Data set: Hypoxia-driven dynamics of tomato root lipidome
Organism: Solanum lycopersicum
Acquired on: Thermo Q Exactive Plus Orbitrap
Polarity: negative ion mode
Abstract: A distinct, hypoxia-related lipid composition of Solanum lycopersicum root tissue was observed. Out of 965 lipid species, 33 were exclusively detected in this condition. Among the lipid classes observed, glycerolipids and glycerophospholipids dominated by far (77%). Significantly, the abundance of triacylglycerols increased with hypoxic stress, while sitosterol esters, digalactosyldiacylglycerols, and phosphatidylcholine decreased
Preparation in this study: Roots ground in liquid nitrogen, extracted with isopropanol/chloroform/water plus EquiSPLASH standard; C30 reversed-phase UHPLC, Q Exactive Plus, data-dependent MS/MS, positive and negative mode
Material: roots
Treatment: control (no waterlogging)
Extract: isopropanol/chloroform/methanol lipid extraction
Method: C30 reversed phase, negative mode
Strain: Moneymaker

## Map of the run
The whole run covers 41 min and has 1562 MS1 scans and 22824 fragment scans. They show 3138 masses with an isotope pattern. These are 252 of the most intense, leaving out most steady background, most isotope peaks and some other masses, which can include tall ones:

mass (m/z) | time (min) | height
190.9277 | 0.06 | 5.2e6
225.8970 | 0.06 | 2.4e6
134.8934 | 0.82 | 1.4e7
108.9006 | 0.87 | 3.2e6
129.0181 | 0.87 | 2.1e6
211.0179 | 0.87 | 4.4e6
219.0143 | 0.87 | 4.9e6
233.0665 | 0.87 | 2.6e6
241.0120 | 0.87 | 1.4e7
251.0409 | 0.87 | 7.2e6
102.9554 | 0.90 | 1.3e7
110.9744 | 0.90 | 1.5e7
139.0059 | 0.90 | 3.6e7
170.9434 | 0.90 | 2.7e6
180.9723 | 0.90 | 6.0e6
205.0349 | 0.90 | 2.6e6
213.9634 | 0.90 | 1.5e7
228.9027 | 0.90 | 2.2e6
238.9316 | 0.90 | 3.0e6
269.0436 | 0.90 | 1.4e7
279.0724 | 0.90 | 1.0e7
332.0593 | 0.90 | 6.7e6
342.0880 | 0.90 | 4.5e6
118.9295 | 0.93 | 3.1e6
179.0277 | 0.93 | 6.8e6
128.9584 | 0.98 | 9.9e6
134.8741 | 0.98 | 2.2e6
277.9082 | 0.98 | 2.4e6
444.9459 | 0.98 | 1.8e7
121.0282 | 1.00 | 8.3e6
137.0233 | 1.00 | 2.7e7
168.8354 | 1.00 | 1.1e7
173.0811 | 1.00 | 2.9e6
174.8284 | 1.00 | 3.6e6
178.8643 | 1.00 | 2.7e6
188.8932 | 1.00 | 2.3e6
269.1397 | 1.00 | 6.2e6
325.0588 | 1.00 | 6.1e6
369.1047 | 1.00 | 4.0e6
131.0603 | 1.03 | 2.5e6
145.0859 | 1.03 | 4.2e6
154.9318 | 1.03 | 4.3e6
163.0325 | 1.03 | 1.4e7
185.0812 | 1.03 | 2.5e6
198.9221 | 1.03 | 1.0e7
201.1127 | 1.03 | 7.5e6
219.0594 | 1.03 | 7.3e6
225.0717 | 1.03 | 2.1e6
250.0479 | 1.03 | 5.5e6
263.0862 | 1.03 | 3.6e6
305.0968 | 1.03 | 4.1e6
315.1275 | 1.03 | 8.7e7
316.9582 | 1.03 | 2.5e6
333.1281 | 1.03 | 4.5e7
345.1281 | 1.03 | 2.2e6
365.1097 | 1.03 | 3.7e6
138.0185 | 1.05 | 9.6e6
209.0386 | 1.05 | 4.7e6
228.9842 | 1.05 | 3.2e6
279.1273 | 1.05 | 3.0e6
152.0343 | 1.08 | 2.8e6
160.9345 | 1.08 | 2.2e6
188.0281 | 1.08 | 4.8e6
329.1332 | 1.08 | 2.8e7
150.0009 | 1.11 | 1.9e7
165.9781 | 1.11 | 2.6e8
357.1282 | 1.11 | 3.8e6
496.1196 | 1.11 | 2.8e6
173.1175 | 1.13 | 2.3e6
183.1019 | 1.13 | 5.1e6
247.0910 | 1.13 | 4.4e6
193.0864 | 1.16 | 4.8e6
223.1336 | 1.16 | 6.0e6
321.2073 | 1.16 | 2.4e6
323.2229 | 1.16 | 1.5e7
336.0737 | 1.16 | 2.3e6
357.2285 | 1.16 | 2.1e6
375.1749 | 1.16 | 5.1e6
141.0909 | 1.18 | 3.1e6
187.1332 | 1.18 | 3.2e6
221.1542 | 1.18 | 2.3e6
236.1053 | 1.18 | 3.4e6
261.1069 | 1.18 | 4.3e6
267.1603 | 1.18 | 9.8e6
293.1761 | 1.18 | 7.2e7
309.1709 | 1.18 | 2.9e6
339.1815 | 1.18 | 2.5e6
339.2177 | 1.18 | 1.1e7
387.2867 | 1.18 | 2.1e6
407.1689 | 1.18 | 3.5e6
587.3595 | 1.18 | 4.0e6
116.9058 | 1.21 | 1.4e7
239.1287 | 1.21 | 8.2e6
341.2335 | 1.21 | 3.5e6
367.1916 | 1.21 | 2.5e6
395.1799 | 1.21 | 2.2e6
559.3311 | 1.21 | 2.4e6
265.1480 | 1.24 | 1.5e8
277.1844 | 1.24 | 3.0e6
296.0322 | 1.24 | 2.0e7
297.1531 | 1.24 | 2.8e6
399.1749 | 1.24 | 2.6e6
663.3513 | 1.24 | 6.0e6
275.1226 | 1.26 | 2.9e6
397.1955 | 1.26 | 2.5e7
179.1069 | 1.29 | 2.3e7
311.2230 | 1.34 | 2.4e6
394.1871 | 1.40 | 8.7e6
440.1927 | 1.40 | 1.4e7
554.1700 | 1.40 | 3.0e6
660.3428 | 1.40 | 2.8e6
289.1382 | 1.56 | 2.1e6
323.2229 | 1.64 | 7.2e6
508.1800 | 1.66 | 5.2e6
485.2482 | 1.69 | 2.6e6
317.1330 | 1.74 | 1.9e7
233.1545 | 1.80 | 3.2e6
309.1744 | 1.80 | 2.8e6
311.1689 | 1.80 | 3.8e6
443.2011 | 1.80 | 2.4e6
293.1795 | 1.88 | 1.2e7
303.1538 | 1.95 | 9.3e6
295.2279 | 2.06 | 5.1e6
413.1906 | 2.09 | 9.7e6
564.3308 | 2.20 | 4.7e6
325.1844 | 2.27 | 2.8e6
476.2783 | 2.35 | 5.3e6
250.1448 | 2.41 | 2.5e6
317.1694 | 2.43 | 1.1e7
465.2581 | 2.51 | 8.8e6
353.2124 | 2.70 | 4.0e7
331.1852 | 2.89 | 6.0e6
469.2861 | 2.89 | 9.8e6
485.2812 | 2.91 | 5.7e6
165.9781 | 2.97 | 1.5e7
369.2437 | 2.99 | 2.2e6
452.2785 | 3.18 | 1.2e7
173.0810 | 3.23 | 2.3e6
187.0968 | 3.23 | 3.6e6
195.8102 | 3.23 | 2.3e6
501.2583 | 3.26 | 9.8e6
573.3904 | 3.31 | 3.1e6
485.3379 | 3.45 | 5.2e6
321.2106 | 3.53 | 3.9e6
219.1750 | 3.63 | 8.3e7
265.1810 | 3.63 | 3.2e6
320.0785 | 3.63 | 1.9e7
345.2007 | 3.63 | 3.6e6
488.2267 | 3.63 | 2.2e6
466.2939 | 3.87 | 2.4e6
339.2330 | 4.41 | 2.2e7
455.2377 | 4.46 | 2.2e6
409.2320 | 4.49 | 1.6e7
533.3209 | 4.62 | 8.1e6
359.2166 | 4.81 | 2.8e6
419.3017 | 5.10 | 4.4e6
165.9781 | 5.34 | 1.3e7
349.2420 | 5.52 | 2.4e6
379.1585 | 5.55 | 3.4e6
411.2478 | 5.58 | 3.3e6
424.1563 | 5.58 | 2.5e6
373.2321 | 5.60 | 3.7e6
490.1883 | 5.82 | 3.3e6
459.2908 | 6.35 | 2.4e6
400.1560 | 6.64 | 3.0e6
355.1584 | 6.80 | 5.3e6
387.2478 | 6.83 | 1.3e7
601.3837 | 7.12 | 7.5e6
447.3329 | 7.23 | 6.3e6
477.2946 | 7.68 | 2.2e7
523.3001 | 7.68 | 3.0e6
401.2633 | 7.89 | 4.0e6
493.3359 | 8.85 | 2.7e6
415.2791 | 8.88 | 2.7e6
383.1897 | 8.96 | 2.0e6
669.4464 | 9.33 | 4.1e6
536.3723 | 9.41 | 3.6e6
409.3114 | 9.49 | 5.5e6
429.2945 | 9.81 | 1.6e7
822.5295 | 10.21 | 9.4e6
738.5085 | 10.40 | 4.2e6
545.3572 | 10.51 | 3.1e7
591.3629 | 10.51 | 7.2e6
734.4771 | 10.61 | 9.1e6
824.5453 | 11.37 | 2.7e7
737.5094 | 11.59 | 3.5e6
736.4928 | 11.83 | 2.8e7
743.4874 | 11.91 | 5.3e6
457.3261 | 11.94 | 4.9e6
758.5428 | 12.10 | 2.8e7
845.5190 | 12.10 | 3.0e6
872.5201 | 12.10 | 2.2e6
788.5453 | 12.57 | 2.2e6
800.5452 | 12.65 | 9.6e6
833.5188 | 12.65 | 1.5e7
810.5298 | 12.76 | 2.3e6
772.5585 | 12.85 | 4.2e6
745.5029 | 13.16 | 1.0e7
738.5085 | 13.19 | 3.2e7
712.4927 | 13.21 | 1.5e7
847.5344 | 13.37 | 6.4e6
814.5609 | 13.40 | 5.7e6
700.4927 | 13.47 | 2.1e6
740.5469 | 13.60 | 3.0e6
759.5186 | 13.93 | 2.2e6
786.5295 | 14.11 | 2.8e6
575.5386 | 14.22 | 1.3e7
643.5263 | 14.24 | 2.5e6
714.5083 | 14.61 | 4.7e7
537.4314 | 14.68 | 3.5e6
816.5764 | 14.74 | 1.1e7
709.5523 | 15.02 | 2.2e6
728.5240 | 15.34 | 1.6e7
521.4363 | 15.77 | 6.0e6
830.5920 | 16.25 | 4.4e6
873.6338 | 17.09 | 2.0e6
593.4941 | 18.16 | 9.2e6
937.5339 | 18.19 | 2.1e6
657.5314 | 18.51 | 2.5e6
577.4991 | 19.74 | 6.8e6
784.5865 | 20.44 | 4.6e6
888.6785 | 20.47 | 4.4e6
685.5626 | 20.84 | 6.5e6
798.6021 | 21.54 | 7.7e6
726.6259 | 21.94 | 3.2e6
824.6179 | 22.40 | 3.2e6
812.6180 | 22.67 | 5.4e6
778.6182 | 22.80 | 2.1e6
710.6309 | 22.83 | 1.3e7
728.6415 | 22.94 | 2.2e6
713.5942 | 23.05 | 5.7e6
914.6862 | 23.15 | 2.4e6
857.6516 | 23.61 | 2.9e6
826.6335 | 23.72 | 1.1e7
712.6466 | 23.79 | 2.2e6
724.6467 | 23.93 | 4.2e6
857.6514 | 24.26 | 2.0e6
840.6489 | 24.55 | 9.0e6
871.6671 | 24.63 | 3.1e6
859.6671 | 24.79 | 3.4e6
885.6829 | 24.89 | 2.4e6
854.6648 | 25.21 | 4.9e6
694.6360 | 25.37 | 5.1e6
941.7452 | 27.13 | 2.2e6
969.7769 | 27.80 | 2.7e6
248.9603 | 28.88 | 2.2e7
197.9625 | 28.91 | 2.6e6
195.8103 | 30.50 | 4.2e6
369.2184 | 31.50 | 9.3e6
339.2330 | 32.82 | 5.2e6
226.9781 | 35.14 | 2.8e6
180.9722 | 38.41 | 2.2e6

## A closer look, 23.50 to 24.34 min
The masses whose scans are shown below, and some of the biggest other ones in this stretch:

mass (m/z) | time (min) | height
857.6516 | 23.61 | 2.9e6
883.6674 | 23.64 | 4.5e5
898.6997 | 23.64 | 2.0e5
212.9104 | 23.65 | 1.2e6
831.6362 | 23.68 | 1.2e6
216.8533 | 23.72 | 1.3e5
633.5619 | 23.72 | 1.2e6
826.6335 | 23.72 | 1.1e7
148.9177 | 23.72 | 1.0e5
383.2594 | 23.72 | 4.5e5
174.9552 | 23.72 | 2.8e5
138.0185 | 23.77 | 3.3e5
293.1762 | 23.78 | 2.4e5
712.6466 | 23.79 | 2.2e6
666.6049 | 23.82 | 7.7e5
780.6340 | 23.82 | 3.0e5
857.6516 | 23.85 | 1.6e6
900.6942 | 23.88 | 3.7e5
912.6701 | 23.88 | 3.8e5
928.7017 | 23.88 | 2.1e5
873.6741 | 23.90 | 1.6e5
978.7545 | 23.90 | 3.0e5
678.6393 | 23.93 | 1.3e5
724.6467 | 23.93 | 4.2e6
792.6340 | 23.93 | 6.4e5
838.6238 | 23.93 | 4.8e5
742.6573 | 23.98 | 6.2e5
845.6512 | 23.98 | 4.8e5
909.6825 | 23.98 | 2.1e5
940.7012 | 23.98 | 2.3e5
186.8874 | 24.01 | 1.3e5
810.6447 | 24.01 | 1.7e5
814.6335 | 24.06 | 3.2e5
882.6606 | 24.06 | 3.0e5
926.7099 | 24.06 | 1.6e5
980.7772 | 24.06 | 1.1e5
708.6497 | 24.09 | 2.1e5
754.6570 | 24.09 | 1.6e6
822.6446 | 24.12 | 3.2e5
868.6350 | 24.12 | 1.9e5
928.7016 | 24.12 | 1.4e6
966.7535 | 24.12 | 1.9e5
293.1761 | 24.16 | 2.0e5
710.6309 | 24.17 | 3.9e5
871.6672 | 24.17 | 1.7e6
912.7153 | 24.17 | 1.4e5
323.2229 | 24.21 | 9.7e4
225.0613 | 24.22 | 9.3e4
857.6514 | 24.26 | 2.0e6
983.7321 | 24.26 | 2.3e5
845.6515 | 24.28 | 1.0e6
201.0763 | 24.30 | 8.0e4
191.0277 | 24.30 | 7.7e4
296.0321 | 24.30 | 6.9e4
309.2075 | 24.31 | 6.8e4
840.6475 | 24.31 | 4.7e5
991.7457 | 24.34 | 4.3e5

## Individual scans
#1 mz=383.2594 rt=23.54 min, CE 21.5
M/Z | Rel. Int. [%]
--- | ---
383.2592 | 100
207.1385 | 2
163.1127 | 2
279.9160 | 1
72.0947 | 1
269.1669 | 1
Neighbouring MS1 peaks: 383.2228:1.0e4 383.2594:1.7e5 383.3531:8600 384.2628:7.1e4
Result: Ion formula probably C25H35O3-.
Fragment ions: m/z 163.1127 C11H15O- | m/z 207.1385 C13H19O2- | m/z 383.2592 C25H35O3- (precursor)

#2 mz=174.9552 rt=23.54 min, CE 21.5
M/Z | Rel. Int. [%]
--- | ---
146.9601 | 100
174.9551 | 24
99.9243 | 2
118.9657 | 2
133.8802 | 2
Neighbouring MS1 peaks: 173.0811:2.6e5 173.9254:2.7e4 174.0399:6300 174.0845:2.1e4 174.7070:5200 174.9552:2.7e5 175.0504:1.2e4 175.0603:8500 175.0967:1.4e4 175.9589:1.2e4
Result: Likely inorganic or metal-containing ion.

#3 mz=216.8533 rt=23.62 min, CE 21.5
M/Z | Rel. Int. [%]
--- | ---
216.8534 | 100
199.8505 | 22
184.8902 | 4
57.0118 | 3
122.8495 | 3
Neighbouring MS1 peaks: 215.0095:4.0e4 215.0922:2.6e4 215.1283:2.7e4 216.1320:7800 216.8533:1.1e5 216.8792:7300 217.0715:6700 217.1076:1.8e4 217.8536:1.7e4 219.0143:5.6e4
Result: Likely inorganic or metal-containing ion.

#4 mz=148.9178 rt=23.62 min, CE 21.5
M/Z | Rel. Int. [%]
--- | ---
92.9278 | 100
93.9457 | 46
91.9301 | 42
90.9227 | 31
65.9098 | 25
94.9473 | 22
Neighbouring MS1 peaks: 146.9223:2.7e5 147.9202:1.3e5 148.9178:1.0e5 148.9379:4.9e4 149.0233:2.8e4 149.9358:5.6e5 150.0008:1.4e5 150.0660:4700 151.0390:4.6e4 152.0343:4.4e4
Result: Likely inorganic or metal-containing ion.

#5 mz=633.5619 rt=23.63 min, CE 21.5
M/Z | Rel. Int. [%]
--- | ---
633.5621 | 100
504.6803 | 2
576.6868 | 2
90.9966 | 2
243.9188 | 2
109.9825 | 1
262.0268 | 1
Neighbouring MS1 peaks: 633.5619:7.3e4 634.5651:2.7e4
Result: Likely inorganic or metal-containing ion.

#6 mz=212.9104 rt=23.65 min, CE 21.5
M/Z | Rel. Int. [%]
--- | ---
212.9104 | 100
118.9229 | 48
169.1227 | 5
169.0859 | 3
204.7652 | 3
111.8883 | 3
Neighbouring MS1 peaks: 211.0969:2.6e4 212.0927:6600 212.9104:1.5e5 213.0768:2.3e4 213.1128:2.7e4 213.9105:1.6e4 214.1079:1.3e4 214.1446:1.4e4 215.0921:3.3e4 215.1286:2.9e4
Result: Likely inorganic or metal-containing ion. A better scan would help confirm this.

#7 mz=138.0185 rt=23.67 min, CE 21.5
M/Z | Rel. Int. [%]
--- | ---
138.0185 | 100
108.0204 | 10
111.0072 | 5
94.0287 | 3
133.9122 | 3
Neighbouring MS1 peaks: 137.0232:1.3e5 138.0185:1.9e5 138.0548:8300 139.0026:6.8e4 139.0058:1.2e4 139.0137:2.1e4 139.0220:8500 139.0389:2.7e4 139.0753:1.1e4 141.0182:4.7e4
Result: Likely inorganic or metal-containing ion. A better scan would help confirm this.

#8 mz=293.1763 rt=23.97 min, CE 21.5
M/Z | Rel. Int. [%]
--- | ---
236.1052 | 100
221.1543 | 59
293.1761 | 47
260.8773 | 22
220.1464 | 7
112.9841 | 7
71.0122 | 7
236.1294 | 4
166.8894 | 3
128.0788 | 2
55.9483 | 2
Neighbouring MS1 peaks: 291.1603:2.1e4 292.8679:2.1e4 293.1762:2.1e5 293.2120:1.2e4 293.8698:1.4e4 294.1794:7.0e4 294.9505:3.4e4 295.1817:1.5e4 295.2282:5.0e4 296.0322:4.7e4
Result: C17H25O4-; most likely C17H26O4 as [M-H]-. No structure assigned.
Chance of each structure for C17H26O4 [M-H]-: CC(C)(C)C1=CC(O)(CCC(=O)O)C=C(C(C)(C)C)C1=O: 0.37 | CCOC(=O)C1=CC(O)(C(C)(C)C)C(=O)C(C(C)(C)C)=C1: 0.04 | (3,5-ditert-butyl-4-hydroxyphenyl) 3-hydroxypropanoate, CC(C)(C)c1cc(OC(=O)CCO)cc(C(C)(C)C)c1O: 0.04 | something else: 0.55
Fragment ions: m/z 221.1543 C14H21O2- (C3H4O2 lost) | m/z 236.1052 C13H16O4-• | m/z 293.1761 C17H25O4- (precursor)

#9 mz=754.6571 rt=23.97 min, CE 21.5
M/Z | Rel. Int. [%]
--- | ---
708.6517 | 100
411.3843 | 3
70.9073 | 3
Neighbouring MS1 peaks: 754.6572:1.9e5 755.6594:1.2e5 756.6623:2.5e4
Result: The ion is C45H88NO7-. Class: Sphingolipids.
Fragment ions: m/z 708.6517 C44H86NO5- (CH2O2 lost)

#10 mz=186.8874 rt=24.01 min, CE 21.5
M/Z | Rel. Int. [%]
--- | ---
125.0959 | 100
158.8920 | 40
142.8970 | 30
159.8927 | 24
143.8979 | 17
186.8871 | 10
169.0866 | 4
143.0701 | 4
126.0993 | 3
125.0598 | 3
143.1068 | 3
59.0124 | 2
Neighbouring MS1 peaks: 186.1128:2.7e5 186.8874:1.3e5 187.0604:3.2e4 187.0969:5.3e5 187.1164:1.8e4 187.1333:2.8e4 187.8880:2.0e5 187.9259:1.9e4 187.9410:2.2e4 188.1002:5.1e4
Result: Likely inorganic or metal-containing ion. The spectrum may be mixed.

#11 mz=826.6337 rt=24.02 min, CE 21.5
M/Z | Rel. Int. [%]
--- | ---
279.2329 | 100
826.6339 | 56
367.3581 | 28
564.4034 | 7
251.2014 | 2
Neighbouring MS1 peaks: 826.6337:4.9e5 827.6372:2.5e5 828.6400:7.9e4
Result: phosphatidylethanolamine; PE 18:2_24:0; C47H90NO8P; [M-H]-. Double-bond positions are not determined.
Fragment ions: m/z 279.2329 C18H31O2- | m/z 367.3581 C24H47O2- | m/z 564.4034 C29H59NO7P- | m/z 826.6339 C47H89NO8P- (precursor)

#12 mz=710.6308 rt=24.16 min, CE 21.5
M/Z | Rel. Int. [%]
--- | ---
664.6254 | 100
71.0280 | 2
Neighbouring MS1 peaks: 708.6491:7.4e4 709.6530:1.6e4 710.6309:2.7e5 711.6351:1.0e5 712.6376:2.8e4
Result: The ion is C43H84NO6-.
Fragment ions: m/z 664.6254 C42H82NO4- (CH2O2 lost)

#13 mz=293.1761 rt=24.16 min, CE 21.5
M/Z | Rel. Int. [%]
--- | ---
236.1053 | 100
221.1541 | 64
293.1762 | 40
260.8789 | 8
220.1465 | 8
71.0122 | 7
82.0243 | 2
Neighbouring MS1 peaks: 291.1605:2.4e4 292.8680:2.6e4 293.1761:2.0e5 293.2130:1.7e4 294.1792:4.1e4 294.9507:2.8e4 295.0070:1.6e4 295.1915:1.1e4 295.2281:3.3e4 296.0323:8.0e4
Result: The ion is C17H25O4-.
Fragment ions: m/z 221.1541 C14H21O2- (C3H4O2 lost) | m/z 236.1053 C13H16O4-• | m/z 293.1762 C17H25O4- (precursor)

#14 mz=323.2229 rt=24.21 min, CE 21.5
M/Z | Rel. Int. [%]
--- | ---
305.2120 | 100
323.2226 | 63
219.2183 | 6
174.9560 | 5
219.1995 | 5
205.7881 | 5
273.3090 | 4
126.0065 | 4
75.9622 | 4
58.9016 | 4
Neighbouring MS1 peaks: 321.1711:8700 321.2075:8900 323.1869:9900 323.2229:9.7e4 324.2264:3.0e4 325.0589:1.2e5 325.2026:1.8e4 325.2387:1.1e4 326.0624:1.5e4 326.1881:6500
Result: Precursor loses H2O to 305.2120. Formula candidates: C19H31O4-, score 0.92. The first would be C19H32O4 as [M-H]-. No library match.

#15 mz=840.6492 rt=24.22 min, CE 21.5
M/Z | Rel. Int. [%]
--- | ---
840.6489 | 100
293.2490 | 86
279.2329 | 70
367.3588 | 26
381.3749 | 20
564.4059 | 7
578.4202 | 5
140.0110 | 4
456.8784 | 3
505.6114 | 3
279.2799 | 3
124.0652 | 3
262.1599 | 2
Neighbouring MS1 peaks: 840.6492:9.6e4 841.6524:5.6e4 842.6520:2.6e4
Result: phosphatidylethanolamine; PE 43:2; C48H92NO8P; [M-H]-.
Fragment ions: m/z 140.0110 C2H7NO4P- | m/z 279.2329 C18H31O2- | m/z 293.2490 C19H33O2- | m/z 367.3588 C24H47O2- | m/z 578.4202 C30H61NO7P- | m/z 840.6489 C48H91NO8P- (precursor)

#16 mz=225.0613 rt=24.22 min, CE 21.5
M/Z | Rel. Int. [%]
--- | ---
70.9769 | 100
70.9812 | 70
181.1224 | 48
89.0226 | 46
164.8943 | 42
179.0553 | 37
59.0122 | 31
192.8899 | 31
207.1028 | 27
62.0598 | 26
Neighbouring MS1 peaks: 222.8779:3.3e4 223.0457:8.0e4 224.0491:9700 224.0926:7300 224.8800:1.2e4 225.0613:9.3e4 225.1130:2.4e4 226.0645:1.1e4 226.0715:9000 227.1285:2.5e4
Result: Ion formula probably C7H13O8-. A better scan would help confirm this. Some main peaks are unassigned, so the spectrum may be mixed.

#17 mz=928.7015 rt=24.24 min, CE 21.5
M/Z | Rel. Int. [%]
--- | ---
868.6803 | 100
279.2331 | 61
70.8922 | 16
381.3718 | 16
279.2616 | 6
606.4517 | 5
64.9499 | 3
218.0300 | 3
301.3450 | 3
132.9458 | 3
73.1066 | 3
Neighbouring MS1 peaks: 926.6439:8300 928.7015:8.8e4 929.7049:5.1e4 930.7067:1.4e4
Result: PC 18:2_25:0, C51H98NO8P, [M+HCOO]-; phosphatidylcholine by its class-specific fragments. Chain lengths come from the fragments; sn-positions and double-bond positions are open.
Fragment ions: m/z 279.2331 C18H31O2- | m/z 606.4517 C32H65NO7P- | m/z 868.6803 C50H95NO8P- (C2H4O2 lost)

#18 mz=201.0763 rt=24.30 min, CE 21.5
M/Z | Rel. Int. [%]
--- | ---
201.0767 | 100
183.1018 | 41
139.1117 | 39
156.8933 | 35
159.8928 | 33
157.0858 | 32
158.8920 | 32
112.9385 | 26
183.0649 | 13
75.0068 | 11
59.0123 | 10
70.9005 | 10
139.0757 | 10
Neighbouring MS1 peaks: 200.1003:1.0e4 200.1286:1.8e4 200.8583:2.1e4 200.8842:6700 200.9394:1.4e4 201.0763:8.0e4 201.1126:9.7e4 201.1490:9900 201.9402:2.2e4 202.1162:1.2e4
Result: Precursor loses H2O to 183.0649, CO2 to 157.0858. No formula scored well. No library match. The spectrum may be mixed.

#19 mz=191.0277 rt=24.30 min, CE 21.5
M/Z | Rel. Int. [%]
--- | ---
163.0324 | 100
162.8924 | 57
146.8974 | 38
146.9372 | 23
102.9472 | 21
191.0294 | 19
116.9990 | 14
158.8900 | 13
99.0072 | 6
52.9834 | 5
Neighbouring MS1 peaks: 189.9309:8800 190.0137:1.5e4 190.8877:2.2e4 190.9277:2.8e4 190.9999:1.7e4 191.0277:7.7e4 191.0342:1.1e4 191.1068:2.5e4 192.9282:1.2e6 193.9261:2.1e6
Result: Likely inorganic or metal-containing ion. The spectrum may be mixed.

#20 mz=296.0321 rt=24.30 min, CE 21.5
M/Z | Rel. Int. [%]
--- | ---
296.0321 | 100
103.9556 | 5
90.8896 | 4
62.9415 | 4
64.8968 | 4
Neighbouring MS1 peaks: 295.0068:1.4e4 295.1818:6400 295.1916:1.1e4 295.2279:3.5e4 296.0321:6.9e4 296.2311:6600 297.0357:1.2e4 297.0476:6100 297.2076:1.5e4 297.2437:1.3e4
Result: Likely inorganic or metal-containing ion.

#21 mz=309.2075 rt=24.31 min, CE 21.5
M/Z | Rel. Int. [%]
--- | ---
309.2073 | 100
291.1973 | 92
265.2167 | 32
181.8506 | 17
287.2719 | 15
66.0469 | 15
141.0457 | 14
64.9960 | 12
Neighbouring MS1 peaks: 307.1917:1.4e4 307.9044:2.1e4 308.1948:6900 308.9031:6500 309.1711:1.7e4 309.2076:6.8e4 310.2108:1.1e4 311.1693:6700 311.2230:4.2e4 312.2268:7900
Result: Ion formula probably C18H29O4-.
Fragment ions: m/z 265.2167 C17H29O2- (CO2 lost) | m/z 291.1973 C18H27O3- (H2O lost) | m/z 309.2073 C18H29O4- (precursor)

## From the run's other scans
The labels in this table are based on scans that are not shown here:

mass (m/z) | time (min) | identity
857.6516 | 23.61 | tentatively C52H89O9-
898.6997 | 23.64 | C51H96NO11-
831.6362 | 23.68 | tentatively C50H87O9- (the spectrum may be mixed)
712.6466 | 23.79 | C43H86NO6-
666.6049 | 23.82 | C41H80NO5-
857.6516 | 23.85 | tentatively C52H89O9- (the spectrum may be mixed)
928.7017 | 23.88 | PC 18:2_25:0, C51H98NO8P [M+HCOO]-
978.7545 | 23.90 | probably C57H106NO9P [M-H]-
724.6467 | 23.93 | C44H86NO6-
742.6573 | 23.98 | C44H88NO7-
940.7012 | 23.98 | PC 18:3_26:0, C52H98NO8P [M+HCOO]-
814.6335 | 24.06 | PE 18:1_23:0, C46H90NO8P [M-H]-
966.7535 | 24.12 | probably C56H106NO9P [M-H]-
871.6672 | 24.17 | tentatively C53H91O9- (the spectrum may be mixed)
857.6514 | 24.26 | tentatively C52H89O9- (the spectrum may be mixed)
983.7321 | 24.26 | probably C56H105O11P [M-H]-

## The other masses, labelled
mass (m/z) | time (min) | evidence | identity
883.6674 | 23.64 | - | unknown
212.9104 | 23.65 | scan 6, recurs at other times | probably an inorganic or metal-containing ion (perhaps background, or a peak's tail)
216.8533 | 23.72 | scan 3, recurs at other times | probably an inorganic or metal-containing ion (perhaps background, or a peak's tail)
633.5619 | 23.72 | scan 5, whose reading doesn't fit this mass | unknown
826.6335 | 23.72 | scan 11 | PE 18:2_24:0, C47H90NO8P [M-H]-
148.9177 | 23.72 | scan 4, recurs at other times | probably an inorganic or metal-containing ion (perhaps background, or a peak's tail)
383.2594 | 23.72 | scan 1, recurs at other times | tentatively C25H35O3- (perhaps background, or a peak's tail)
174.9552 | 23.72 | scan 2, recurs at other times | probably an inorganic or metal-containing ion (perhaps background, or a peak's tail)
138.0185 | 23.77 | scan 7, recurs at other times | probably an inorganic or metal-containing ion (perhaps background, or a peak's tail)
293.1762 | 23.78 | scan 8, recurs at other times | probably C17H26O4 [M-H]- (perhaps background, or a peak's tail)
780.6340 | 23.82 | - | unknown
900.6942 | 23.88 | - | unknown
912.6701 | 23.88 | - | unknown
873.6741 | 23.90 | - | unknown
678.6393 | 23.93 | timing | probably [M-H]- of the molecule that gives 724.6467 (C43H85NO4)
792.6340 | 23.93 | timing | probably [M+HCOO+HCOONa]- of the molecule that gives 724.6467 (C43H85NO4)
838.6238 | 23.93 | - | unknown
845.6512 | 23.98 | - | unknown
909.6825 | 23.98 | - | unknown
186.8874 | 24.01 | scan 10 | probably an inorganic or metal-containing ion
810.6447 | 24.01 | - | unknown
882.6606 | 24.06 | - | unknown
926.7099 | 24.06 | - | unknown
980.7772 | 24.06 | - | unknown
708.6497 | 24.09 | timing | probably [M-H]- of the molecule that gives 754.6570 (C44H87NO5)
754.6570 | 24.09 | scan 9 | C45H88NO7-, which with 708.6497 and 822.6446 fits [M+HCOO]- of C44H87NO5
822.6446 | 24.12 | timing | probably [M+HCOO+HCOONa]- of the molecule that gives 754.6570 (C44H87NO5)
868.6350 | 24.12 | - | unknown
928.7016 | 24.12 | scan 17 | PC 18:2_25:0, C51H98NO8P [M+HCOO]-
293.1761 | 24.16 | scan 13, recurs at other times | C17H25O4- (perhaps background, or a peak's tail)
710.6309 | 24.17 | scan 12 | C43H84NO6-
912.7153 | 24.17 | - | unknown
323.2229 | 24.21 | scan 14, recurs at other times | unknown (perhaps background, or a peak's tail)
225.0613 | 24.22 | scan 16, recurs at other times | tentatively C7H13O8- (the spectrum may be mixed) (perhaps background, or a peak's tail)
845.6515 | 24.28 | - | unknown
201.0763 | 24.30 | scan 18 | unknown
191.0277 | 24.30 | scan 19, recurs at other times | probably an inorganic or metal-containing ion (perhaps background, or a peak's tail)
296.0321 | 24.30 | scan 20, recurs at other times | probably an inorganic or metal-containing ion (perhaps background, or a peak's tail)
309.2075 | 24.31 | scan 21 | tentatively C18H29O4-
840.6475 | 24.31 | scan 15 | PE 43:2, C48H92NO8P [M-H]-
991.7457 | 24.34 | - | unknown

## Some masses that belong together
- At 23.93 min, 3 masses probably come from one molecule, C43H85NO4: 724.6467 [M+HCOO]-, 678.6393 [M-H]- and 792.6340 [M+HCOO+HCOONa]-.
- At 24.09 min, 3 masses probably come from one molecule, C44H87NO5: 754.6570 [M+HCOO]-, 708.6497 [M-H]- and 822.6446 [M+HCOO+HCOONa]-.